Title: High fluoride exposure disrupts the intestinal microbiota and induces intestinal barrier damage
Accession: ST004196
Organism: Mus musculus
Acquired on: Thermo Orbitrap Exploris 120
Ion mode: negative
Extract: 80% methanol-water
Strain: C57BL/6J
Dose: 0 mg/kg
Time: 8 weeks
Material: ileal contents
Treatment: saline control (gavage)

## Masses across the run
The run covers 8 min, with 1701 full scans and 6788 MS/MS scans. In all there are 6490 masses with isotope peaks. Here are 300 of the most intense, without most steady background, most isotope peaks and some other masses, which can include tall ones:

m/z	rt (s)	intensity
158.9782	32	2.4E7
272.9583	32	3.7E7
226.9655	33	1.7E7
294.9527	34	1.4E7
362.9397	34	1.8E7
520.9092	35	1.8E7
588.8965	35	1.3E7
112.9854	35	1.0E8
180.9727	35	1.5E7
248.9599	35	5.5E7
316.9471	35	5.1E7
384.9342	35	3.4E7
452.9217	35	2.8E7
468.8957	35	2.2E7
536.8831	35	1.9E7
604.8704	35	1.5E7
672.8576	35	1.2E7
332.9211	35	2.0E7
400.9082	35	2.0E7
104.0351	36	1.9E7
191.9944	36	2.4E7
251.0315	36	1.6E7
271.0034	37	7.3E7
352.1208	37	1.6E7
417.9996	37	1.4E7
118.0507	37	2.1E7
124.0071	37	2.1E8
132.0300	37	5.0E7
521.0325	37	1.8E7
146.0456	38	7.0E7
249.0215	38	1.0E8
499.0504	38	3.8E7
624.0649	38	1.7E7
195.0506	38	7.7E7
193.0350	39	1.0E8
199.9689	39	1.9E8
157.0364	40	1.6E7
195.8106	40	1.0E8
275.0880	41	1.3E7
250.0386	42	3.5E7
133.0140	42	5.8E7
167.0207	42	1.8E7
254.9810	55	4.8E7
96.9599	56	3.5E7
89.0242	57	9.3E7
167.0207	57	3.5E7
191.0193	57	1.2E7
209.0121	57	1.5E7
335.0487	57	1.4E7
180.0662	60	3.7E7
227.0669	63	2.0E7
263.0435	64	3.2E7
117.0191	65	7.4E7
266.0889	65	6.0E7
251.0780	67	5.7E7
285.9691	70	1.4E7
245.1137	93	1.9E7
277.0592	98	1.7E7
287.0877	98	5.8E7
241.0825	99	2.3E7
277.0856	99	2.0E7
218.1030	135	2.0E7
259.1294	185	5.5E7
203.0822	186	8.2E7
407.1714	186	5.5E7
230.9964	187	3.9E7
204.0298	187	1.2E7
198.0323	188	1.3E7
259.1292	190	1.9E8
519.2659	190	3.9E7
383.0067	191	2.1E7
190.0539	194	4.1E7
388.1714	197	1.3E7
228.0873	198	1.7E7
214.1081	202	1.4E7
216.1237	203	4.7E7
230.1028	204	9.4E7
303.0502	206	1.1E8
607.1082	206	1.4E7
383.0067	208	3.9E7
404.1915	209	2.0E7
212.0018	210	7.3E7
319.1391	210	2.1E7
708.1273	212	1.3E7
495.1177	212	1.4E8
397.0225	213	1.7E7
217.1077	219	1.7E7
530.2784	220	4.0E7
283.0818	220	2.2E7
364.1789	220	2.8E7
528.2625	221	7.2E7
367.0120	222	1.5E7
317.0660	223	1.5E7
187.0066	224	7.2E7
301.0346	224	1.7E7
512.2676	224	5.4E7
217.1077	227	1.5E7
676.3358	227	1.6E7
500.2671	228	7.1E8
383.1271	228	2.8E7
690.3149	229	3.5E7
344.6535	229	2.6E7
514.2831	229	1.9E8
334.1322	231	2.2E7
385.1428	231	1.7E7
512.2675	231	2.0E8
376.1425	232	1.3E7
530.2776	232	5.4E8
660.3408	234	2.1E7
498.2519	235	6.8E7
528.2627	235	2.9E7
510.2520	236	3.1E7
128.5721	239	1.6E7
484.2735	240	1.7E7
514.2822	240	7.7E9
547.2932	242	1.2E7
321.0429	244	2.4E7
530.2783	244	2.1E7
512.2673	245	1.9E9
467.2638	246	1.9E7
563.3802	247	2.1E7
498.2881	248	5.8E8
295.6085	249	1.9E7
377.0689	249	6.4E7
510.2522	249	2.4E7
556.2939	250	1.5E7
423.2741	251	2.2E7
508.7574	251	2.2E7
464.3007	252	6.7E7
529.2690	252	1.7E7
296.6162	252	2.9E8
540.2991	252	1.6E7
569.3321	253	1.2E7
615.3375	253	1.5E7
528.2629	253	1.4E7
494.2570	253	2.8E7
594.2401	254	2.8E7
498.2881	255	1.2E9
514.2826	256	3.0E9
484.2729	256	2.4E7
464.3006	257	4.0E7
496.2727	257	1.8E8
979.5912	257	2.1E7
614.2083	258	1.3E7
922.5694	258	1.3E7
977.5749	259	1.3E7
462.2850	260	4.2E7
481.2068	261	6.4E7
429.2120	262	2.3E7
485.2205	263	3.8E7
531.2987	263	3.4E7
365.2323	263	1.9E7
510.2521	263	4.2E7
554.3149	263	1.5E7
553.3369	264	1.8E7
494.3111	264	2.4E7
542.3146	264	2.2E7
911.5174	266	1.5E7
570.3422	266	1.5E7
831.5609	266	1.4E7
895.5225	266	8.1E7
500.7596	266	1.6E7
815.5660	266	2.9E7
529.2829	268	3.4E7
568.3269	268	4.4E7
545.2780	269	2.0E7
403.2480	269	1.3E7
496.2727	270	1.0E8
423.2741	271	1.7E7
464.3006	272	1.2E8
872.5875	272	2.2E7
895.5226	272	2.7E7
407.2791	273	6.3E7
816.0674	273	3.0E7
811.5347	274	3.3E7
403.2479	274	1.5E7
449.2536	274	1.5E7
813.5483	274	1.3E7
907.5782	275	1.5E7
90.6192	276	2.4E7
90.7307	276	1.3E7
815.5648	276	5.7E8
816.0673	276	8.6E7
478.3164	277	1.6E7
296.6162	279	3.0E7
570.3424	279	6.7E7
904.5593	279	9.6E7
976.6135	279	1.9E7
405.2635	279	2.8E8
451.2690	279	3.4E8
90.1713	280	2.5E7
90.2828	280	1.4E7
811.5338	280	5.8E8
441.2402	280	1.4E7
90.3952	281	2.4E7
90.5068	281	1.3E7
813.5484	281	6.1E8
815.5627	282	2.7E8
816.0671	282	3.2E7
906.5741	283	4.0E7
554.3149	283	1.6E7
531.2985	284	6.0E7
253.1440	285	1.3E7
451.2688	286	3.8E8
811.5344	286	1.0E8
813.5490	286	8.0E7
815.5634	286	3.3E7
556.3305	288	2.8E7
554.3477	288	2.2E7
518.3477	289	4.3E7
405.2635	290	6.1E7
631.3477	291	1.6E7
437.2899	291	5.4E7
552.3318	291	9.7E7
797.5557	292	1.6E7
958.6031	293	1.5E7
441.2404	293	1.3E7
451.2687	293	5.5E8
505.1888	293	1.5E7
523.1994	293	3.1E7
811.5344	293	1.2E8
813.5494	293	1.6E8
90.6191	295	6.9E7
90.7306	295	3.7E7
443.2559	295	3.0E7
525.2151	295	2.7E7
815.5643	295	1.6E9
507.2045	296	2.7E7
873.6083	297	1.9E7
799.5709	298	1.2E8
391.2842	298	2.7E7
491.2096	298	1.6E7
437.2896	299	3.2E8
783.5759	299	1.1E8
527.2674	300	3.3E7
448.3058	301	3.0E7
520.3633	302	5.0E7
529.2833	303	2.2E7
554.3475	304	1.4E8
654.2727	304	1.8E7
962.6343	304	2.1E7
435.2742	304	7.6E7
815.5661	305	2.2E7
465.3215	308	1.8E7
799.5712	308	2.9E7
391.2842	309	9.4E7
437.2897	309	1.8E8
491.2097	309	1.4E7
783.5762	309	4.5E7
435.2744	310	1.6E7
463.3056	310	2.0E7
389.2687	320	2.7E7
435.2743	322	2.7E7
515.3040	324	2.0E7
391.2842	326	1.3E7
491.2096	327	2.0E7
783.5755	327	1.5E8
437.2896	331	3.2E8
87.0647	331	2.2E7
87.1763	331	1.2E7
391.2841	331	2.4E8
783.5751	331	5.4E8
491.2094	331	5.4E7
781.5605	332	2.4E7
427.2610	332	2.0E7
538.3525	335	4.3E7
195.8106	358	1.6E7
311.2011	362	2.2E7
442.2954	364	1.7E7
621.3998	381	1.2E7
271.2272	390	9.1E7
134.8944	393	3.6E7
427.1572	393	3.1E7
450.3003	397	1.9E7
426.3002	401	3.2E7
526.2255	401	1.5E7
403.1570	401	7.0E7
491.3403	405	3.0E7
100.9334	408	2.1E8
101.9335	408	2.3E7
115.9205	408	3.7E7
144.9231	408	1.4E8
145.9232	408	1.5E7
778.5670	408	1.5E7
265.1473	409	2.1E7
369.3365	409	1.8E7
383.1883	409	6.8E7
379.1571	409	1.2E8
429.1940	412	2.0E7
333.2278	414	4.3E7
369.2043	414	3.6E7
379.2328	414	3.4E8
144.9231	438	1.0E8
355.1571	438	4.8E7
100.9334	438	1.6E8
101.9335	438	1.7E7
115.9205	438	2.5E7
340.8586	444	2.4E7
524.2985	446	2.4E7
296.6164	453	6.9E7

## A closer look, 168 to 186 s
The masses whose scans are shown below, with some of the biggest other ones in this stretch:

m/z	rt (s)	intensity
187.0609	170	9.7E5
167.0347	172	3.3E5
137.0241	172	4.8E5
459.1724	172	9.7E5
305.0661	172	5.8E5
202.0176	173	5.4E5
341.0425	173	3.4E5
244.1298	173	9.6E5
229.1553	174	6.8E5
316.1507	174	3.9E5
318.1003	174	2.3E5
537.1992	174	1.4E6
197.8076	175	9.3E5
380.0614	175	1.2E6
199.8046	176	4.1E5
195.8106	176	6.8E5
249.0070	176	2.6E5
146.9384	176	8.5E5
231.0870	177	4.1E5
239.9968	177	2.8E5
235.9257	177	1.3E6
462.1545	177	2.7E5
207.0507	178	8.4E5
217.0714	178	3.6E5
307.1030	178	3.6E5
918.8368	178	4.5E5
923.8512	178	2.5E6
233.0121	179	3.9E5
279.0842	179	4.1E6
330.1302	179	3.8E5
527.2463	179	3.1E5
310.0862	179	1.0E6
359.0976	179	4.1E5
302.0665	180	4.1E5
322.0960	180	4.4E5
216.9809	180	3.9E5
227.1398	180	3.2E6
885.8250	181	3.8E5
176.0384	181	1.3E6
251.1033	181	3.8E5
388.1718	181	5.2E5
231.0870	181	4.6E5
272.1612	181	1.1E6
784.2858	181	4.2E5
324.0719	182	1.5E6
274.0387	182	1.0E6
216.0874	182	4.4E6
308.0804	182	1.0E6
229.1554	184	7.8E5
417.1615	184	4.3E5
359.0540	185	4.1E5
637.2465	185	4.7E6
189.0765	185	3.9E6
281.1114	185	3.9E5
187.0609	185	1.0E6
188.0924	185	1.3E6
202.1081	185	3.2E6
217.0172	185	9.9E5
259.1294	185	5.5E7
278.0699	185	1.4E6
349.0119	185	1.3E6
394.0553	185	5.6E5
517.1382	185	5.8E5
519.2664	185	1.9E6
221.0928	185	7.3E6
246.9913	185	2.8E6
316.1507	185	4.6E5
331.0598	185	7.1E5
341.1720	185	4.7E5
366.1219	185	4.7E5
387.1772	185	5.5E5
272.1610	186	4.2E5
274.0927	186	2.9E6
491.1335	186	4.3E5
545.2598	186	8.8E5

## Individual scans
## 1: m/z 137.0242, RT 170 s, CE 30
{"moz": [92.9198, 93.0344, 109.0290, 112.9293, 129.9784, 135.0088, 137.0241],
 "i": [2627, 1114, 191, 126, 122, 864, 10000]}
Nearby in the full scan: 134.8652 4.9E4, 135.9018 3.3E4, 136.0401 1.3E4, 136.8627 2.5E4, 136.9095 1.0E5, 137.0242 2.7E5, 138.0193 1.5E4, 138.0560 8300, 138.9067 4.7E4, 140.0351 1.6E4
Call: The ion is C7H5O3-.

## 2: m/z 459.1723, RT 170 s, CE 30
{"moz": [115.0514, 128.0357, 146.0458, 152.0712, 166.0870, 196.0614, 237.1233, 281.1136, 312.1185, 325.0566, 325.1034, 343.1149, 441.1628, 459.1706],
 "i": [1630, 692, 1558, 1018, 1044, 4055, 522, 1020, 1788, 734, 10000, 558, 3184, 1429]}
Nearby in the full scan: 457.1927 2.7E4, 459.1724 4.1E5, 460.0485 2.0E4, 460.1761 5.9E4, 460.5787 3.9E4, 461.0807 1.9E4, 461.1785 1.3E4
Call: Ion C18H27N4O10-, likely [M-H]- of C18H28N4O10; structure open. Class: Polypeptides.
Peaks: m/z 115.0514 C4H7N2O2- | m/z 128.0357 C5H6NO3- | m/z 146.0458 C5H8NO4- | m/z 152.0712 C8H10NO2- | m/z 166.0870 C9H12NO2- | m/z 196.0614 C9H10NO4- | m/z 237.1233 C12H17N2O3- | m/z 281.1136 C13H17N2O5- | m/z 325.0566 C14H13O9- | m/z 325.1034 C14H17N2O7- | m/z 343.1149 C14H19N2O8- | m/z 441.1628 C18H25N4O9- | m/z 459.1706 precursor
Candidates for C18H28N4O10 [M-H]-, with the chance of each: CC(=O)NCC(=O)NC(CC(=O)O)C(=O)NC(C(=O)NC(CCC(=O)O)C(=O)O)C(C)C: 44% | other: 56%

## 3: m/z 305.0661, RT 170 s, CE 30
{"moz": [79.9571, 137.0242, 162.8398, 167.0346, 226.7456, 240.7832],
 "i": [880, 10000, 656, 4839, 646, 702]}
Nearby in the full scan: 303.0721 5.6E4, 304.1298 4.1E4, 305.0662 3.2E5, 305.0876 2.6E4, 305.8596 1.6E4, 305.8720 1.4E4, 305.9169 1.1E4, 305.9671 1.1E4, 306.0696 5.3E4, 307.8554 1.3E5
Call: The ion is C15H13O7-.
Peaks: m/z 137.0242 C7H5O3- | m/z 167.0346 C8H7O4-

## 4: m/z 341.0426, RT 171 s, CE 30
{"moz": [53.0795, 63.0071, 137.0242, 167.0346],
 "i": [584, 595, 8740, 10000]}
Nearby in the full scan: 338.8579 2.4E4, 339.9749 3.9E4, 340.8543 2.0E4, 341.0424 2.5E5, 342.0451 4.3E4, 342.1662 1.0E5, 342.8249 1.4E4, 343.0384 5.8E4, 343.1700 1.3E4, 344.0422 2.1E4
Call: Ion formula probably C15H14ClO7-.
Peaks: m/z 137.0242 C7H5O3- | m/z 167.0346 C8H7O4-

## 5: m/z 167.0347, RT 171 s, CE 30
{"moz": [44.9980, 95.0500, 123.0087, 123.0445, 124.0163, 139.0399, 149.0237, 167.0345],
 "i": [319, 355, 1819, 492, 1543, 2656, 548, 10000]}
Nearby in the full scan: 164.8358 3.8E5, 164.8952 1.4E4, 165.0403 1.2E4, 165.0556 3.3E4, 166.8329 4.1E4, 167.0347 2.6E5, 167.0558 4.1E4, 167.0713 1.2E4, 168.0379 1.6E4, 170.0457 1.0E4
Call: Appears at about the same time as scan 3, which has this ion among its fragments, so it may be a piece formed before the scan. Going by this scan only: The ion is C8H7O4-.
Peaks: m/z 44.9980 CHO2- | m/z 95.0500 C6H7O- | m/z 123.0445 C7H7O2- | m/z 124.0163 C6H4O3-• | m/z 139.0399 C7H7O3- | m/z 149.0237 C8H5O3- | m/z 167.0345 precursor

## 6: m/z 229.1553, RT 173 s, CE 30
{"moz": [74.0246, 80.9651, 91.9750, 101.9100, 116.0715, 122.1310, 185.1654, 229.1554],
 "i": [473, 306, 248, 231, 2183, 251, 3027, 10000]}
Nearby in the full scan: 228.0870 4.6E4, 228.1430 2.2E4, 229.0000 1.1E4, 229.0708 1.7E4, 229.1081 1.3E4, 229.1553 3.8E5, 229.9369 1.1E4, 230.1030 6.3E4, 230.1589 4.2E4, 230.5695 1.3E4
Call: Ion C11H21N2O3-, likely [M-H]- of C11H22N2O3; structure open. Class: Carboxylic acids and derivatives.
Peaks: m/z 74.0246 C2H4NO2- | m/z 116.0715 C5H10NO2- | m/z 185.1654 C10H21N2O- | m/z 229.1554 precursor
Candidates for C11H22N2O3 [M-H]-, with the chance of each: Leucylvaline, CC(C)CC(N)C(=O)NC(C(=O)O)C(C)C: 26% | H-Ile-Val-OH, CCC(C)C(N)C(=O)NC(C(=O)O)C(C)C: 12% | other: 62%

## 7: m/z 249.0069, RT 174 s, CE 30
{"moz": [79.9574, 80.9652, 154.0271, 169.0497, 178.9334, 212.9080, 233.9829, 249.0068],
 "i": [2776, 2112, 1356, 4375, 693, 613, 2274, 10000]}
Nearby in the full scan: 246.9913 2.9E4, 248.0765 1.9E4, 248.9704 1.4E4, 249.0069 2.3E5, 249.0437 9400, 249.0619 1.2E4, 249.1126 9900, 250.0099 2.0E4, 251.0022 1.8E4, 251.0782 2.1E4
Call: The ion is C8H9O7S-. Class: Organic sulfuric acids and derivatives.
Peaks: m/z 80.9652 HO3S- | m/z 154.0271 C7H6O4-• | m/z 169.0497 C8H9O4- | m/z 233.9829 C7H6O7S-• | m/z 249.0068 precursor

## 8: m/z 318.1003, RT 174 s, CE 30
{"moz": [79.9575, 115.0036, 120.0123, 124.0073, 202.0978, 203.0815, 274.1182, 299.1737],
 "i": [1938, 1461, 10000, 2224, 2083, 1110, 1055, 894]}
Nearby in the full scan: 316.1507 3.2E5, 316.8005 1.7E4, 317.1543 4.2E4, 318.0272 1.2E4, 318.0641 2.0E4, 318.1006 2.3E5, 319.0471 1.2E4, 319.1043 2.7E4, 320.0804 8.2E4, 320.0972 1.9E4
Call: Ranked ion formulas (unconfirmed): C13H20NO6S- 0.11. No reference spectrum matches.

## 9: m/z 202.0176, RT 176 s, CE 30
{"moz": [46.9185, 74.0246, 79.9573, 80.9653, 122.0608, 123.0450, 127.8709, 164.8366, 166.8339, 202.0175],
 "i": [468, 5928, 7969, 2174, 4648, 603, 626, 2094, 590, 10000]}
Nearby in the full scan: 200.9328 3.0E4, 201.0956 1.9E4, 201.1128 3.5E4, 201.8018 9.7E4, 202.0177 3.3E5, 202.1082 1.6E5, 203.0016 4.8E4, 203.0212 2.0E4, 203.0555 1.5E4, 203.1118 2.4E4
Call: Ion C7H8NO4S-, likely [M-H]- of C7H9NO4S; structure open.
Peaks: m/z 74.0246 C2H4NO2- | m/z 80.9653 HO3S- | m/z 122.0608 C7H8NO- | m/z 123.0450 C7H7O2- | m/z 202.0175 precursor
Candidates for C7H9NO4S [M-H]-, with the chance of each: NCc1cccc(OS(=O)(=O)O)c1 (in silico): 7% | 2-amino-p-cresol sulfate, Cc1ccc(OS(=O)(=O)O)cc1N: 4% | other: 89%

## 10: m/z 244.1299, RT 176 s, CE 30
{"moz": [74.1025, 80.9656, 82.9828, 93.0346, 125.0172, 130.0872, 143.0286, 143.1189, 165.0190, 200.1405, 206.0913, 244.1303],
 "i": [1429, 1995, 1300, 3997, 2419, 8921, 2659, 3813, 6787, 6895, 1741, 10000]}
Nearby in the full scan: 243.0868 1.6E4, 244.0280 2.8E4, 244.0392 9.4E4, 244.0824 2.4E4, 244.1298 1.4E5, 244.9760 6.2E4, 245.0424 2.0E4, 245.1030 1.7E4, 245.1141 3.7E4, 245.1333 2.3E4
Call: Ion C10H18N3O4-, likely [M-H]- of C10H19N3O4; structure open. Class: Carboxylic acids and derivatives. A better scan would help confirm this. The spectrum may be mixed.
Peaks: m/z 93.0346 C6H5O- | m/z 130.0872 C6H12NO2- | m/z 143.1189 C7H15N2O- | m/z 200.1405 C9H18N3O2- | m/z 244.1303 precursor

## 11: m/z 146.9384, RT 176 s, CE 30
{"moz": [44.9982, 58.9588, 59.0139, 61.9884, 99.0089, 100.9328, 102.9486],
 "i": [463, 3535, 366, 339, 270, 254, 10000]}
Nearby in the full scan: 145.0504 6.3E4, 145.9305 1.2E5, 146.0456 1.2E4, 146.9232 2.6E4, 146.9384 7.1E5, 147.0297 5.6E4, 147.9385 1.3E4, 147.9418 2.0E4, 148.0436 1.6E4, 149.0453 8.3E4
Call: Probably not a sample metabolite as such: iron adduct ion, FeC2H3O4-.

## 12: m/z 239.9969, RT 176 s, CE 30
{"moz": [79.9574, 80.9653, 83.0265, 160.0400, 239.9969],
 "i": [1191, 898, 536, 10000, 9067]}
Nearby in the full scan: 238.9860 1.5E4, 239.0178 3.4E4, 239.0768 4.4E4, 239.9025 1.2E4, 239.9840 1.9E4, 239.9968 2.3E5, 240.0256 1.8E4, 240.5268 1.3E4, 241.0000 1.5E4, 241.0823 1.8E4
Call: Ion C9H6NO5S-, likely [M-H]- of C9H7NO5S; structure open.
Peaks: m/z 80.9653 HO3S- | m/z 160.0400 C9H6NO2- | m/z 239.9969 precursor
Candidates for C9H7NO5S [M-H]-, with the chance of each: (8-hydroxyquinolin-5-yl) hydrogen sulfate, O=S(=O)(O)Oc1ccc(O)c2ncccc12: 15% | 2,8-Quinolinediol 2-sulfate, O=S(=O)(O)Oc1ccc2cccc(O)c2n1: 5% | other: 80%

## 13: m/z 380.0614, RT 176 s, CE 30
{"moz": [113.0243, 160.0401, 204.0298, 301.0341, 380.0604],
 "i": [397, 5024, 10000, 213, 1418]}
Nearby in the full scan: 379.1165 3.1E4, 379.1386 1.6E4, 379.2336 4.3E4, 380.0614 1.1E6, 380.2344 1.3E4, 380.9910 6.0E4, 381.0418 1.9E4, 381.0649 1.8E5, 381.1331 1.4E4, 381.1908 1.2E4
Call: Ion C16H14NO10-, likely [M-H]- of C16H15NO10; structure open. Class: Organooxygen compounds.
Peaks: m/z 160.0401 C9H6NO2- | m/z 204.0298 C10H6NO4- | m/z 380.0604 precursor

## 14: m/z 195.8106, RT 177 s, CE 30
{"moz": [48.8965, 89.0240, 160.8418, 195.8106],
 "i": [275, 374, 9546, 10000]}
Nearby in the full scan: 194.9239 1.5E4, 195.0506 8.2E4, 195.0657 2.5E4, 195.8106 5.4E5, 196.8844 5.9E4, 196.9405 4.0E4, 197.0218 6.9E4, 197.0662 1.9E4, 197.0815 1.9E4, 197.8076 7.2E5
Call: Likely inorganic or metal-containing ion. A better scan would help confirm this.

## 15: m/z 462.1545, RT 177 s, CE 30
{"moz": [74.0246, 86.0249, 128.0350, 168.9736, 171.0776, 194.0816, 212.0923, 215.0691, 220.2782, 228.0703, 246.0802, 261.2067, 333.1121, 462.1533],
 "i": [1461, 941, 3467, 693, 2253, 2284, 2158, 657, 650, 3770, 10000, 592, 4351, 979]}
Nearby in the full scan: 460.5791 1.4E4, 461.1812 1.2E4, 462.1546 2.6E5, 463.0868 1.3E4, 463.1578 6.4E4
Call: Neutral losses: C5H7NO3 to 333.1121. No formula scored well. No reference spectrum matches.

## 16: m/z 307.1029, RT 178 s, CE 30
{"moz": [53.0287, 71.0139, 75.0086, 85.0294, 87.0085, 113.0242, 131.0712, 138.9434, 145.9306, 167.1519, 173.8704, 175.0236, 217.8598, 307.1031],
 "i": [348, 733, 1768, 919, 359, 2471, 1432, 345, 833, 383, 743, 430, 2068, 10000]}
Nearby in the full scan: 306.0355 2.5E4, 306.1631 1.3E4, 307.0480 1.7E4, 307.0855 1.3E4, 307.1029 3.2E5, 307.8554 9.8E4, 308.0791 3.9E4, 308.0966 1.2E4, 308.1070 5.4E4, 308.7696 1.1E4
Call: Ion C12H19O9-, likely [M-H]- of C12H20O9; structure open.
Peaks: m/z 71.0139 C3H3O2- | m/z 75.0086 C2H3O3- | m/z 85.0294 C4H5O2- | m/z 87.0085 C3H3O3- | m/z 113.0242 C5H5O3- | m/z 131.0712 C6H11O3- | m/z 175.0236 C6H7O6- | m/z 307.1031 precursor
Candidates for C12H20O9 [M-H]-, with the chance of each: CC(=O)CC(O)C(C)OC1OC(C(=O)O)C(O)C(O)C1O: 24% | CC(C)(C)OC(=O)COC1OC(C(=O)O)C(O)C(O)C1O: 10% | other: 66%

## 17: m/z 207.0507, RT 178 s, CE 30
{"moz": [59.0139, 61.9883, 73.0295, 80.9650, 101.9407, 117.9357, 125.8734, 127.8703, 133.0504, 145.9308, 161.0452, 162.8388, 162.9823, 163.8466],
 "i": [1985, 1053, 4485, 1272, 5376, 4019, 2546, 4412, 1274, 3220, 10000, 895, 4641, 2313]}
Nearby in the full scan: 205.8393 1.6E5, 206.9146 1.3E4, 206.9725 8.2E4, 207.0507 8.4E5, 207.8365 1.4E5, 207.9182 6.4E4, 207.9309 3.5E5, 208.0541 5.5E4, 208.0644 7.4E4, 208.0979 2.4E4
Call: The ion is C7H11O7-. Some main peaks are unassigned, so the spectrum may be mixed.

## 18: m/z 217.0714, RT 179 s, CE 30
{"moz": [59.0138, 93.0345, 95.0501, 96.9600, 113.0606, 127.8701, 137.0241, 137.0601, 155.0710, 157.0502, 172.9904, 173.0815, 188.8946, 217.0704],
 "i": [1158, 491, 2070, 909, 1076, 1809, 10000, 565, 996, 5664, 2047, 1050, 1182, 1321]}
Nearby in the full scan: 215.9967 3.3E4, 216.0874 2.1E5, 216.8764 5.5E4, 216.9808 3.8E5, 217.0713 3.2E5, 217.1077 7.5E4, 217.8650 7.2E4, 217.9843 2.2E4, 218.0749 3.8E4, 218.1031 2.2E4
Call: The ion is C9H13O6-.
Peaks: m/z 59.0138 C2H3O2- | m/z 93.0345 C6H5O- | m/z 95.0501 C6H7O- | m/z 113.0606 C6H9O2- | m/z 137.0241 C7H5O3- | m/z 137.0601 C8H9O2- | m/z 155.0710 C8H11O3- | m/z 157.0502 C7H9O4- | m/z 173.0815 C8H13O4- | m/z 217.0704 precursor

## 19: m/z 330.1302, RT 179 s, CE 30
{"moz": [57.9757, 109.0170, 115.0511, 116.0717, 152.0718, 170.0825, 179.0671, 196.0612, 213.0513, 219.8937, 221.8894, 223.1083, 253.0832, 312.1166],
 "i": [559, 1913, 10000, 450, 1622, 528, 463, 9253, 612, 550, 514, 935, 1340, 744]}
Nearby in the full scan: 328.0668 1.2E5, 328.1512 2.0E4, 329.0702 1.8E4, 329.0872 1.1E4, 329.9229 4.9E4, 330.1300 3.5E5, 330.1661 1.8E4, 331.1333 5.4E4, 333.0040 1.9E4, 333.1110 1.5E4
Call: Ion C13H20N3O7-, likely [M-H]- of C13H21N3O7; structure open.
Peaks: m/z 109.0170 C5H3NO2-• | m/z 115.0511 C4H7N2O2- | m/z 116.0717 C5H10NO2- | m/z 152.0718 C8H10NO2- | m/z 170.0825 C8H12NO3- | m/z 179.0671 C5H11N2O5- | m/z 196.0612 C9H10NO4- | m/z 213.0513 C8H9N2O5- | m/z 223.1083 C11H15N2O3- | m/z 253.0832 C11H13N2O5-
Candidates for C13H21N3O7 [M-H]-, with the chance of each: CC(NC=O)C(=O)NC(CC(=O)O)C(=O)NC(C(=O)O)C(C)C (in silico): 9% | CC(=O)NCC(=O)NC(CC(=O)O)C(=O)NC(C(=O)O)C(C)C (in silico): 3% | other: 88%

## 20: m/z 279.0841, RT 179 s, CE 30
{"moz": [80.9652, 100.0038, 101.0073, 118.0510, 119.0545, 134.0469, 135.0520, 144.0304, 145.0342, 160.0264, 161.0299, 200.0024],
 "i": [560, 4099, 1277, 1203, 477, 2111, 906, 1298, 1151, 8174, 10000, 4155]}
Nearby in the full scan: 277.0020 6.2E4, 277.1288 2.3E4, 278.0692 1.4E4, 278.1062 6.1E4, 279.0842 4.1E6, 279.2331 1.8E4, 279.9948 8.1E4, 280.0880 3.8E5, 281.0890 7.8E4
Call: No formula scored well. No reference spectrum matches.

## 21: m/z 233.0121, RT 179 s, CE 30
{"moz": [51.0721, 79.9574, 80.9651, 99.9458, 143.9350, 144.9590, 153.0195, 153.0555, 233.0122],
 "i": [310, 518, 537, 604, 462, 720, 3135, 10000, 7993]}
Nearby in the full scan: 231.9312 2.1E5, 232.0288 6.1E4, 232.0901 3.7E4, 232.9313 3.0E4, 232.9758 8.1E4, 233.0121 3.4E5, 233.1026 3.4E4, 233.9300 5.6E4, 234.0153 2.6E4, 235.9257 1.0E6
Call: Ion C8H9O6S-, likely [M-H]- of C8H10O6S; structure open.
Peaks: m/z 80.9651 HO3S- | m/z 144.9590 C4HO4S- | m/z 153.0195 C7H5O4- | m/z 153.0555 C8H9O3- | m/z 233.0122 precursor
Candidates for C8H10O6S [M-H]-, with the chance of each: Hydroxy Tyrosol 4-Sulfate, O=S(=O)(O)Oc1ccc(CCO)cc1O: 8% | Hydroxytyrosol 3'-sulfate, O=S(=O)(O)Oc1cc(CCO)ccc1O: 6% | other: 86%

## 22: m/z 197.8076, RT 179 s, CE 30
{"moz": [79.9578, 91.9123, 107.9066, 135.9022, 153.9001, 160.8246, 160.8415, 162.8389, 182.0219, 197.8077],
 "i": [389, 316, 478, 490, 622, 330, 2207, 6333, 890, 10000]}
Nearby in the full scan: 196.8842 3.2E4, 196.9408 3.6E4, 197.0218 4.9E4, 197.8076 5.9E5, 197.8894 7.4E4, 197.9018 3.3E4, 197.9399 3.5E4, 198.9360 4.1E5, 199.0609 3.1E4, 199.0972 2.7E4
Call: Likely inorganic or metal-containing ion.

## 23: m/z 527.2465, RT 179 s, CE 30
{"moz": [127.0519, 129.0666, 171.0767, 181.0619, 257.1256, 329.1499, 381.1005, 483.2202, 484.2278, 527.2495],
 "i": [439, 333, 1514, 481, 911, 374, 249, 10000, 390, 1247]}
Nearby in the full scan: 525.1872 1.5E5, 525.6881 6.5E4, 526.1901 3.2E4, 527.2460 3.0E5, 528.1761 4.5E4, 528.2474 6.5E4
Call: Ion C22H35N6O9-, likely [M-H]- of C22H36N6O9; structure open. Class: Polypeptides.
Peaks: m/z 127.0519 C5H7N2O2- | m/z 171.0767 C7H11N2O3- | m/z 181.0619 C8H9N2O3- | m/z 257.1256 C10H17N4O4- | m/z 483.2202 C20H31N6O8- | m/z 527.2495 precursor

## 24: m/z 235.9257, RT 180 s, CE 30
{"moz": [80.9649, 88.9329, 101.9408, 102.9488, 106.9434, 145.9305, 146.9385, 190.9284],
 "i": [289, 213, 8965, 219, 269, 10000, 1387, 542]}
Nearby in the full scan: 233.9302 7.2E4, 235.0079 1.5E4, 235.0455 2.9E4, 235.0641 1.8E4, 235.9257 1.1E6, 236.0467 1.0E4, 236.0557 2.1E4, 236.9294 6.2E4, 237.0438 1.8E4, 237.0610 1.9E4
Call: Likely inorganic or metal-containing ion.

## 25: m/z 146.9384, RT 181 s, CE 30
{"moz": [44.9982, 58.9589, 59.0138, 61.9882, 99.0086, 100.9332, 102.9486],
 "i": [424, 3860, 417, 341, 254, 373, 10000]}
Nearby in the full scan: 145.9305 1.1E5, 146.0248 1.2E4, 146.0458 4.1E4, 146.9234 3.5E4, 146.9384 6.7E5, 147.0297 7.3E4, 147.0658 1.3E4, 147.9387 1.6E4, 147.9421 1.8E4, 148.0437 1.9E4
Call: Probably not a sample metabolite as such: iron adduct ion, FeC2H3O4-.

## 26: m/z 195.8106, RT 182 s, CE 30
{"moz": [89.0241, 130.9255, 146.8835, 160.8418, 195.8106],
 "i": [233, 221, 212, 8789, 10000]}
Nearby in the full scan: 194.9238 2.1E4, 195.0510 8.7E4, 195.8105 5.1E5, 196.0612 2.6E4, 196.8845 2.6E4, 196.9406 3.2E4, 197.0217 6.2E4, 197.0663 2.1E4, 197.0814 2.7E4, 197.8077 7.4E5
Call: Likely inorganic or metal-containing ion.

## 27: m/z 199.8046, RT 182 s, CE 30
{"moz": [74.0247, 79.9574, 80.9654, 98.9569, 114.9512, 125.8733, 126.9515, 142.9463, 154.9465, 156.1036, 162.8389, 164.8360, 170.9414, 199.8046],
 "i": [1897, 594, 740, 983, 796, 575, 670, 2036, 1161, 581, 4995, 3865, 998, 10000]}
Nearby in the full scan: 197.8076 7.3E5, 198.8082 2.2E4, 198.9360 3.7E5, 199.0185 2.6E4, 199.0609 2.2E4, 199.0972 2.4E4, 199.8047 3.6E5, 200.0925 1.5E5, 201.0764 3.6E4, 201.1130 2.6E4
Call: Likely inorganic or metal-containing ion.

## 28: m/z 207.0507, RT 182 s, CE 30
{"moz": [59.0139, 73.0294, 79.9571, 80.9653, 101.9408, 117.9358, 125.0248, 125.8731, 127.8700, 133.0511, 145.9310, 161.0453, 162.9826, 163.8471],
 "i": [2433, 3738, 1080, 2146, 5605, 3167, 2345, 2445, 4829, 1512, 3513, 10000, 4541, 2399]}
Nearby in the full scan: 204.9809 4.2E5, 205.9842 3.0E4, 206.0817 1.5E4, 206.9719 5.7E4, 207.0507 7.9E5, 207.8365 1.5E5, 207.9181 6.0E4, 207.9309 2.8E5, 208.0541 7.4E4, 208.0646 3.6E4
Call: The ion is C7H11O7-. Some main peaks are unassigned, so the spectrum may be mixed.

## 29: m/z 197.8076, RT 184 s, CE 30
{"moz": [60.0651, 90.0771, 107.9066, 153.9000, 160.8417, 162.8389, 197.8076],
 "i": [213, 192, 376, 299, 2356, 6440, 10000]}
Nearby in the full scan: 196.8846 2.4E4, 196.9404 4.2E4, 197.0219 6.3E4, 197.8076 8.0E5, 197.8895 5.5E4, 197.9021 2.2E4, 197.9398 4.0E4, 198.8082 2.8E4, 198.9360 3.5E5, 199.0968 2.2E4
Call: Likely inorganic or metal-containing ion. A better scan would help confirm this.

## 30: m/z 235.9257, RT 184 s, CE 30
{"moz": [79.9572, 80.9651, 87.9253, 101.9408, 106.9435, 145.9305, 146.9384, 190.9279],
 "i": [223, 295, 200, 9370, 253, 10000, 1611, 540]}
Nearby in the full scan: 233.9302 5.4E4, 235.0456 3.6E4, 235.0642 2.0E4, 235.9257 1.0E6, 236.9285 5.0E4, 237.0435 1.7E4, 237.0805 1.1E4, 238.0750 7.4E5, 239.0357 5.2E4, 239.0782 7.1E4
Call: Likely inorganic or metal-containing ion.

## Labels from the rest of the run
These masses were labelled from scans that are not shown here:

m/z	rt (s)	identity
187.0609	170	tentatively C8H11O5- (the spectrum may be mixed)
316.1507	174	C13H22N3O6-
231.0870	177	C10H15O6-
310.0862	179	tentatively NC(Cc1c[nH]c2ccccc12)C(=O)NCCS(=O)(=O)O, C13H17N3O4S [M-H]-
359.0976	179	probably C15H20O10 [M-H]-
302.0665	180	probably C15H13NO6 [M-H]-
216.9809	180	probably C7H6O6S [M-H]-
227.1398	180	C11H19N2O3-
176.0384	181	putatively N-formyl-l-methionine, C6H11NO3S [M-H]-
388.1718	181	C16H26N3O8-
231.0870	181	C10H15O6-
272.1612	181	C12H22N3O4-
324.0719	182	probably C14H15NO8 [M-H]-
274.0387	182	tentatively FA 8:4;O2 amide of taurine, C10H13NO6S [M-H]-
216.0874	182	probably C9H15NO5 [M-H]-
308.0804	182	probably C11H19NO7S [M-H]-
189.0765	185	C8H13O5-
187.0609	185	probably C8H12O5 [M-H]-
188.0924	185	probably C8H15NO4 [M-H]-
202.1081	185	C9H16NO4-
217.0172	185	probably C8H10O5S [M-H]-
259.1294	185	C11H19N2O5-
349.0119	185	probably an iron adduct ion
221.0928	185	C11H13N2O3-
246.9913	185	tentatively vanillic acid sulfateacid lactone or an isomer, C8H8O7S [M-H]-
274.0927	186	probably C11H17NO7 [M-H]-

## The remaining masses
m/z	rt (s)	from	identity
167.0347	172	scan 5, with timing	C8H7O4-, probably an in-source fragment of the molecule that gives 305.0661 (C15H13O7-)
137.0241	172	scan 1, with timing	C7H5O3-, probably an in-source fragment of the molecule that gives 305.0661 (C15H13O7-)
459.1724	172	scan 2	probably C18H28N4O10 [M-H]-
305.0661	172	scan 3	C15H13O7-
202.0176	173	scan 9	probably C7H9NO4S [M-H]-
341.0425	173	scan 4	tentatively C15H14ClO7-
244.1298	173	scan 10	probably C10H19N3O4 [M-H]- (the spectrum may be mixed)
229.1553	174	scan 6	probably C11H22N2O3 [M-H]-
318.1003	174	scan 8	unknown
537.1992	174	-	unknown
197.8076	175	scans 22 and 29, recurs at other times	probably an inorganic or metal-containing ion (perhaps background, or a peak's tail)
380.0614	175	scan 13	probably C16H15NO10 [M-H]-
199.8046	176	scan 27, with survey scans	probably an isotope peak of 197.8076
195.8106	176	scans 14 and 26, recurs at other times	probably an inorganic or metal-containing ion (perhaps background, or a peak's tail)
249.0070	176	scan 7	C8H9O7S-
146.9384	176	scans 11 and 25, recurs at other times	probably an iron adduct ion (perhaps background, or a peak's tail)
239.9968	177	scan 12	probably C9H7NO5S [M-H]-
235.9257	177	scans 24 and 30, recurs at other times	probably an inorganic or metal-containing ion (perhaps background, or a peak's tail)
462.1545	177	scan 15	unknown
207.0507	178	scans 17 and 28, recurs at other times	probably C7H11O7- (the spectrum may be mixed) (perhaps background, or a peak's tail)
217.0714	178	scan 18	C9H13O6-
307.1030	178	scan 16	probably C12H20O9 [M-H]-
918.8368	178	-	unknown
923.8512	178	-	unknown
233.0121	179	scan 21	probably C8H10O6S [M-H]-
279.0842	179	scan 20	unknown
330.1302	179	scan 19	probably C13H21N3O7 [M-H]-
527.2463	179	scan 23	probably C22H36N6O9 [M-H]-
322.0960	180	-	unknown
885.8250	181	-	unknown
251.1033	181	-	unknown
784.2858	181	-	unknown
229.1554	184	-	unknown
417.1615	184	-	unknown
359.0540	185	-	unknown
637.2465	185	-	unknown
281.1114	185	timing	probably [M+Na-2H]- of the molecule that gives 259.1294 (C11H20N2O5)
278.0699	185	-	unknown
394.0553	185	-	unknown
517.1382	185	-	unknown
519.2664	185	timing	probably [2M-H]- of the molecule that gives 259.1294 (C11H20N2O5)
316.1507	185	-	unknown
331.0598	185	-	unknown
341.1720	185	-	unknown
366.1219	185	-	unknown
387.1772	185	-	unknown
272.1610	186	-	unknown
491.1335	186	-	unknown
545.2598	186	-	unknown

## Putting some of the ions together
- At 185 s, 3 masses probably come from one molecule, C11H20N2O5: 259.1294 [M-H]-, 281.1114 [M+Na-2H]- and 519.2664 [2M-H]-.